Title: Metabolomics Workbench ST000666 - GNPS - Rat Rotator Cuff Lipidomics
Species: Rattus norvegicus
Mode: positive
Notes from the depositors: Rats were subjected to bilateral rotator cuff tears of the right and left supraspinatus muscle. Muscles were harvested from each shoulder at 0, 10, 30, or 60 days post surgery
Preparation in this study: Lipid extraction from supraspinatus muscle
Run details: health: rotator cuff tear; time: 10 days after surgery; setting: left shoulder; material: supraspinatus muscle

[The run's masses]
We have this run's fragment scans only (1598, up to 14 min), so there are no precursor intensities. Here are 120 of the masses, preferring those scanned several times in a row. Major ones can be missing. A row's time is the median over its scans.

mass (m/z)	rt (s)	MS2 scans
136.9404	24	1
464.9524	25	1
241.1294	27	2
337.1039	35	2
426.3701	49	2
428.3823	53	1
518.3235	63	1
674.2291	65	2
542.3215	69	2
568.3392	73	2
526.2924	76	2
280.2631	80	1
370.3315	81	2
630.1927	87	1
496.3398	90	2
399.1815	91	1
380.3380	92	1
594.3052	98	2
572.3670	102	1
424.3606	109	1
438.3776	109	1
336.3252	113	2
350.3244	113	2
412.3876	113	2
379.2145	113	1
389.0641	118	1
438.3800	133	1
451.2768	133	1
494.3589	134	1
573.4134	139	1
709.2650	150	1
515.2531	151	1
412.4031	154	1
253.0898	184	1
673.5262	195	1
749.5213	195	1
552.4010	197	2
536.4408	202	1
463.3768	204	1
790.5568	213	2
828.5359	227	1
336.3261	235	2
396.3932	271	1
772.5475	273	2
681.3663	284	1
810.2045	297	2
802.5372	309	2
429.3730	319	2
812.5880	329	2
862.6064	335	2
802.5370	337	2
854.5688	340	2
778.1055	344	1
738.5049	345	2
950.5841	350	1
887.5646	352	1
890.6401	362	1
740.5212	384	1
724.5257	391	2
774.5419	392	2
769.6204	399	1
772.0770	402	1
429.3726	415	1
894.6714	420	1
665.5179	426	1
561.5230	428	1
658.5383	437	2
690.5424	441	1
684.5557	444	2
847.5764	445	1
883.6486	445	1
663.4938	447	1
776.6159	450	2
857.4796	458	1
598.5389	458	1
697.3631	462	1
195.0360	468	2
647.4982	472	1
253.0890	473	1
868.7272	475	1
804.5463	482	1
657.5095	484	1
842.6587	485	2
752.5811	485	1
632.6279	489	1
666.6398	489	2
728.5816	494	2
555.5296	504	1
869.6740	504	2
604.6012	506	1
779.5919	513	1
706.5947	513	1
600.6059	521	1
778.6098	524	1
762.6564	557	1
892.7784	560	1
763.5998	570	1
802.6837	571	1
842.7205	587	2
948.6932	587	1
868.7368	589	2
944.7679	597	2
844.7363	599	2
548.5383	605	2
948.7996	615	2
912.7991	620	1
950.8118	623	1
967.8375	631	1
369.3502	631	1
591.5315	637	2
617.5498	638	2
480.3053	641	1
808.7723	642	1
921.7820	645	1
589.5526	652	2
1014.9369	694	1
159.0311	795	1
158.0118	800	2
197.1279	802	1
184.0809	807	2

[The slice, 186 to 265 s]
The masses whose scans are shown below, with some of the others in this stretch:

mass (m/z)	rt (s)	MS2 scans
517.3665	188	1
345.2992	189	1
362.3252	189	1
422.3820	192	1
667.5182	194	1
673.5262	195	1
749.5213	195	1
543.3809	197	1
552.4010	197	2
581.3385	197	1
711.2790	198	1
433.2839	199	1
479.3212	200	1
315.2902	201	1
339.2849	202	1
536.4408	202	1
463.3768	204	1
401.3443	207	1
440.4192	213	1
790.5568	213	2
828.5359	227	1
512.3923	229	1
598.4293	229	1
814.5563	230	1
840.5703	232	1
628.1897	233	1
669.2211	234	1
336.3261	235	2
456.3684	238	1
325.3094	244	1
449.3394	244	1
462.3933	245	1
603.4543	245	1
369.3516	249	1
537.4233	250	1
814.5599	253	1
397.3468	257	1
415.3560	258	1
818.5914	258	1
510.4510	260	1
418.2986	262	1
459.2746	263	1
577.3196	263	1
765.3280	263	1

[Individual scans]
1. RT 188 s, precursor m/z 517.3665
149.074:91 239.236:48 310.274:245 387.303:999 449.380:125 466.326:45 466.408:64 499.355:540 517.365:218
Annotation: Likely formula C27H52N2O5S ([M+H]+, ion C27H53N2O5S+). Confidence 0.94. Likely class: Fatty Acyls.
Peak assignments:
517.365 C27H53N2O5S+ precursor
499.355 C27H51N2O4S+
387.303 C21H43N2O2S+
310.274 C19H36NO2+
239.236 C16H31O+
149.074 C5H13N2OS+
Chance of each structure for C27H52N2O5S [M+H]+:
CCCCCCCCCCCCCCCC(=O)SCCNC(=O)CCNC(=O)C(O)C(C)(C)CO (in silico), p=0.17
none of these, p=0.83

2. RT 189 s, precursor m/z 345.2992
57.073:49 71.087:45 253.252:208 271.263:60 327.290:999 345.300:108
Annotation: Composition C20H41O4+; not identified further. Confidence 1.00. Likely class: Glycerolipids.
Peak assignments:
345.300 C20H41O4+ precursor
327.290 C20H39O3+
271.263 C17H35O2+
253.252 C17H33O+

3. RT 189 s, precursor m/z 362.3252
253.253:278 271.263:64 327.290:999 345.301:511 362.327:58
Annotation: Probably MG 17:0, C20H40O4, as [M+NH4]+. Confidence 0.83.
Peak assignments:
362.327 C20H44NO4+ precursor
345.301 C20H41O4+
327.290 C20H39O3+
271.263 C17H35O2+
253.253 C17H33O+

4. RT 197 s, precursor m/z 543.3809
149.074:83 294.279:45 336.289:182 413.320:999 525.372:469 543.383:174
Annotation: Likely formula C29H54N2O5S ([M+H]+, ion C29H55N2O5S+). Confidence 0.95. Likely class: Fatty Acyls.
Peak assignments:
543.383 C29H55N2O5S+ precursor
525.372 C29H53N2O4S+
413.320 C23H45N2O2S+
336.289 C21H38NO2+
294.279 C19H36NO+
149.074 C5H13N2OS+
Chance of each structure for C29H54N2O5S [M+H]+:
CCCCCCCCC=CCCCCCCCC(=O)SCCNC(=O)CCNC(=O)C(O)C(C)(C)CO (in silico), p=0.17
none of these, p=0.83

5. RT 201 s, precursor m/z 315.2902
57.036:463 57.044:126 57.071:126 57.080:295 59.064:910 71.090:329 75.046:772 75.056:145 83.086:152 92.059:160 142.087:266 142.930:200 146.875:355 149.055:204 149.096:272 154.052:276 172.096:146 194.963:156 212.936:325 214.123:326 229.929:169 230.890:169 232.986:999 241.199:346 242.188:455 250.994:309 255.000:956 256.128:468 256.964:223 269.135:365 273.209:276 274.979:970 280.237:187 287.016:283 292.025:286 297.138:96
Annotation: Fragments with one fitting formula: 83.086 C6H11+, 75.056 C2H7N2O+, 57.071 C4H9+. No formula scored well. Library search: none.

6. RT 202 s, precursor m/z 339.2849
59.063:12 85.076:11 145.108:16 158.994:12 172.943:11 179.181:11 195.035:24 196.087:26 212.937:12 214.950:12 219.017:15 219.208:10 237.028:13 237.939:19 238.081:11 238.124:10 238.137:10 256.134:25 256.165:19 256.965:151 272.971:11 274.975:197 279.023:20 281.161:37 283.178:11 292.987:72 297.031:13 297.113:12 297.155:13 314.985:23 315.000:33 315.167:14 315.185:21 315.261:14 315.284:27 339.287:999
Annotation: Ion formula probably C19H40NaO3+. This ion alone may not settle the call.

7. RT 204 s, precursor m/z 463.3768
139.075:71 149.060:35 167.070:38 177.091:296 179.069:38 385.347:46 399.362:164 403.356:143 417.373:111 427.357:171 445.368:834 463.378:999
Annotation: Likely formula C29H50O4 ([M+H]+, ion C29H51O4+). Confidence 0.86.
Peak assignments:
463.378 C29H51O4+ precursor
445.368 C29H49O3+
427.357 C29H47O2+
417.373 C28H49O2+
403.356 C27H47O2+
399.362 C28H47O+
385.347 C27H45O+
179.069 C10H11O3+
177.091 C11H13O2+
167.070 C9H11O3+
149.060 C9H9O2+
139.075 C8H11O2+
Chance of each structure for C29H50O4 [M+H]+:
CC1=C(C)C(=O)C2(CCC(C)(O)CCCC(C)CCCC(C)CCCC(C)C)OC2(C)C1=O, p=0.12
Alpha-Tocospiro A, CC(=O)C1(O)C(C)=C(C)C(=O)C12CCC(C)(CCCC(C)CCCC(C)CCCC(C)C)O2, p=0.11
CC1=C(CCC(C)(O)CCCC(C)CCCC(C)CCCC(C)C)C(=O)C2(C)OC2(C)C1=O, p=0.11
CC(=O)C12OC(C)(CCCC(C)CCCC(C)CCCC(C)C)CCC1(O)C(=O)C(C)=C2C, p=0.05
CC1=C2CCC(C)(CCCC(C)CCCC(C)CCCC(C)C)OC23OC3(C)C(C)(O)C1=O, p=0.03
none of these, p=0.58

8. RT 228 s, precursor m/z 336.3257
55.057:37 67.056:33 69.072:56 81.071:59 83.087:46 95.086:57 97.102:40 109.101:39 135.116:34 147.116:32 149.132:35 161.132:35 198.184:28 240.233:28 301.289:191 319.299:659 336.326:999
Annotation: Composition C22H42NO+; not identified further. Confidence 0.99.
Peak assignments:
336.326 C22H42NO+ precursor
319.299 C22H39O+
301.289 C22H37+
240.233 C15H30NO+
161.132 C12H17+
149.132 C11H17+
135.116 C10H15+
109.101 C8H13+
97.102 C7H13+
95.086 C7H11+

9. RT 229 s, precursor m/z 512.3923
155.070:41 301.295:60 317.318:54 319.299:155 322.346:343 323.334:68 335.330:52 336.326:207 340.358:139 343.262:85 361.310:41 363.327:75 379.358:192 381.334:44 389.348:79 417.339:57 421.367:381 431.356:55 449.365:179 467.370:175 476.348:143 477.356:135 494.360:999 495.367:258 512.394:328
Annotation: Ion formula probably C29H54NO6+. Confidence 0.81.
Peak assignments:
512.394 C29H54NO6+ precursor
495.367 C29H51O6+
494.360 C29H50O6+•
477.356 C29H49O5+
476.348 C29H48O5+•
449.365 C28H49O4+
421.367 C27H49O3+
379.358 C25H47O2+
363.327 C24H43O2+
361.310 C24H41O2+
340.358 C22H46NO+
336.326 C22H42NO+
335.330 C23H43O+
322.346 C22H44N+
319.299 C22H39O+
155.070 C8H11O3+

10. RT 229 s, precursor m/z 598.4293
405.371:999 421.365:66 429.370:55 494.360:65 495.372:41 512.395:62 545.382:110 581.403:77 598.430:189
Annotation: Likely formula C33H56O8 ([M+NH4]+, ion C33H60NO8+). Confidence 0.92.
Peak assignments:
598.430 C33H60NO8+ precursor
581.403 C33H57O8+
545.382 C33H53O6+
512.395 C29H54NO6+
405.371 C27H49O2+
Chance of each structure for C33H56O8 [M+NH4]+:
CCCCCCCCCCCCCCCCCCCCCc1cc(O)cc(OC2OC(C(=O)O)C(O)C(O)C2O)c1 (in silico), p=0.21
none of these, p=0.79

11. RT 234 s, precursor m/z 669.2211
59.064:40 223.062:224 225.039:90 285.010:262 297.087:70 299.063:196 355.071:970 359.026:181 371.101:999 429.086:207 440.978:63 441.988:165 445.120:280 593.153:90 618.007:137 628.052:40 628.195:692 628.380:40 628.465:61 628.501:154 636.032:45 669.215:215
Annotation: Likely siloxane background ion. Confidence 0.95.

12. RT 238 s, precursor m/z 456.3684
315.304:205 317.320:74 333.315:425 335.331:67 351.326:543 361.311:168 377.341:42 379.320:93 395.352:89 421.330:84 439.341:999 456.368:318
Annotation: Likely formula C26H46O5 ([M+NH4]+, ion C26H50NO5+). Confidence 0.99.
Peak assignments:
456.368 C26H50NO5+ precursor
439.341 C26H47O5+
421.330 C26H45O4+
395.352 C25H47O3+
379.320 C24H43O3+
377.341 C25H45O2+
361.311 C24H41O2+
351.326 C23H43O2+
335.331 C23H43O+
333.315 C23H41O+
317.320 C23H41+
315.304 C23H39+
Chance of each structure for C26H46O5 [M+NH4]+:
CCCCCCCCCCCCCCCCCC=C1CC(CO)(COC(C)=O)OC1=O, p=0.46
none of these, p=0.54

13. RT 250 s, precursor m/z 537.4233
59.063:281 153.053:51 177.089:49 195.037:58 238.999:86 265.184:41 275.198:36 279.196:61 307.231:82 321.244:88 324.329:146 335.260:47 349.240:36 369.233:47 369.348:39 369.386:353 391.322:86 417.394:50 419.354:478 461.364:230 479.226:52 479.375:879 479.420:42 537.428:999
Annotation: Candidate ion formulas, none certain: C31H57N2O5+ 0.13. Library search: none.

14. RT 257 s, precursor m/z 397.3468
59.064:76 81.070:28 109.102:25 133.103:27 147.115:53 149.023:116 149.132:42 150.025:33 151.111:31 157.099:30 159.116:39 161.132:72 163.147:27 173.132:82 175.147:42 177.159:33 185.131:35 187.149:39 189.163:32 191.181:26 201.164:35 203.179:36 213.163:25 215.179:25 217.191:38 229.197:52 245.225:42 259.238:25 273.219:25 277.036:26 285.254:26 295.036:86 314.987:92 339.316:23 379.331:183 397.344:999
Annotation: Fragments with one fitting formula: 173.132 C13H17+, 159.116 C12H15+, 149.132 C11H17+, 81.070 C6H9+. No formula scored well. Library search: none.

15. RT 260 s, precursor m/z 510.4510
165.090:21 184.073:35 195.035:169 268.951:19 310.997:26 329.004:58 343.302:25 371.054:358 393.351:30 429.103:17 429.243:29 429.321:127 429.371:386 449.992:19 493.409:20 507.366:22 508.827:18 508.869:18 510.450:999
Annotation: Ion formula probably C31H60NO4+.

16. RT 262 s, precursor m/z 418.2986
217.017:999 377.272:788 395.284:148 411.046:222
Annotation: Candidate ion formulas, none certain: C22H44NO4S+ 0.18. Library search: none.

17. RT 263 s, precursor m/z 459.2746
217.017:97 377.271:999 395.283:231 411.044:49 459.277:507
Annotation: Candidate ion formulas, none certain: C24H43O6S+ 0.28. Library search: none.

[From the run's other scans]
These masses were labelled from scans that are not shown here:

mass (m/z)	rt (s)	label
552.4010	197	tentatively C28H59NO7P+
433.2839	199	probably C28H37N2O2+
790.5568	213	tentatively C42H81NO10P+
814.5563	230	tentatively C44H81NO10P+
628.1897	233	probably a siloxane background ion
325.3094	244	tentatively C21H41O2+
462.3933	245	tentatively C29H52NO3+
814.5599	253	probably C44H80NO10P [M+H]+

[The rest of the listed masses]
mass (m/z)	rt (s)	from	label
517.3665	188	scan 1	probably C27H52N2O5S [M+H]+
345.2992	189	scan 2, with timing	probably [M+H]+ of the molecule that gives 362.3252 (likely MG 17:0)
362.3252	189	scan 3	likely MG 17:0, C20H40O4 [M+NH4]+
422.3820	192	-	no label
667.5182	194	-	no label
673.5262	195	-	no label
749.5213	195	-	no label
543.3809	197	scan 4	probably C29H54N2O5S [M+H]+
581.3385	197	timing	probably [M+K]+ of the molecule that gives 543.3809 (C29H54N2O5S)
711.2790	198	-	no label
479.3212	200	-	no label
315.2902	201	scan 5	no label
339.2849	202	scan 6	tentatively C19H40NaO3+
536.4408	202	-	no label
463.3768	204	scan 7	probably C29H50O4 [M+H]+
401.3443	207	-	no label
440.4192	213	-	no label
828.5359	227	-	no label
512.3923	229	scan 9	tentatively C29H54NO6+
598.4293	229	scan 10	probably C33H56O8 [M+NH4]+
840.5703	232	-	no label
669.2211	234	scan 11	probably a siloxane background ion
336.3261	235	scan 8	C22H42NO+
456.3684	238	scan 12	probably C26H46O5 [M+NH4]+
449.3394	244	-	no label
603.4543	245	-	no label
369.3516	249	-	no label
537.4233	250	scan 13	no label
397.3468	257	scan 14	no label
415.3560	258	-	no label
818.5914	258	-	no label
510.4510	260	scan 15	tentatively C31H60NO4+
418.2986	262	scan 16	no label
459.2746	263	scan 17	no label
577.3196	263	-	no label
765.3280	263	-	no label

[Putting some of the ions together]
- At 189 s, 2 masses probably come from one molecule, likely MG 17:0 (C20H40O4): 362.3252 [M+NH4]+ and 345.2992 [M+H]+.
- At 197 s, 2 masses probably come from one molecule, C29H54N2O5S: 543.3809 [M+H]+ and 581.3385 [M+K]+.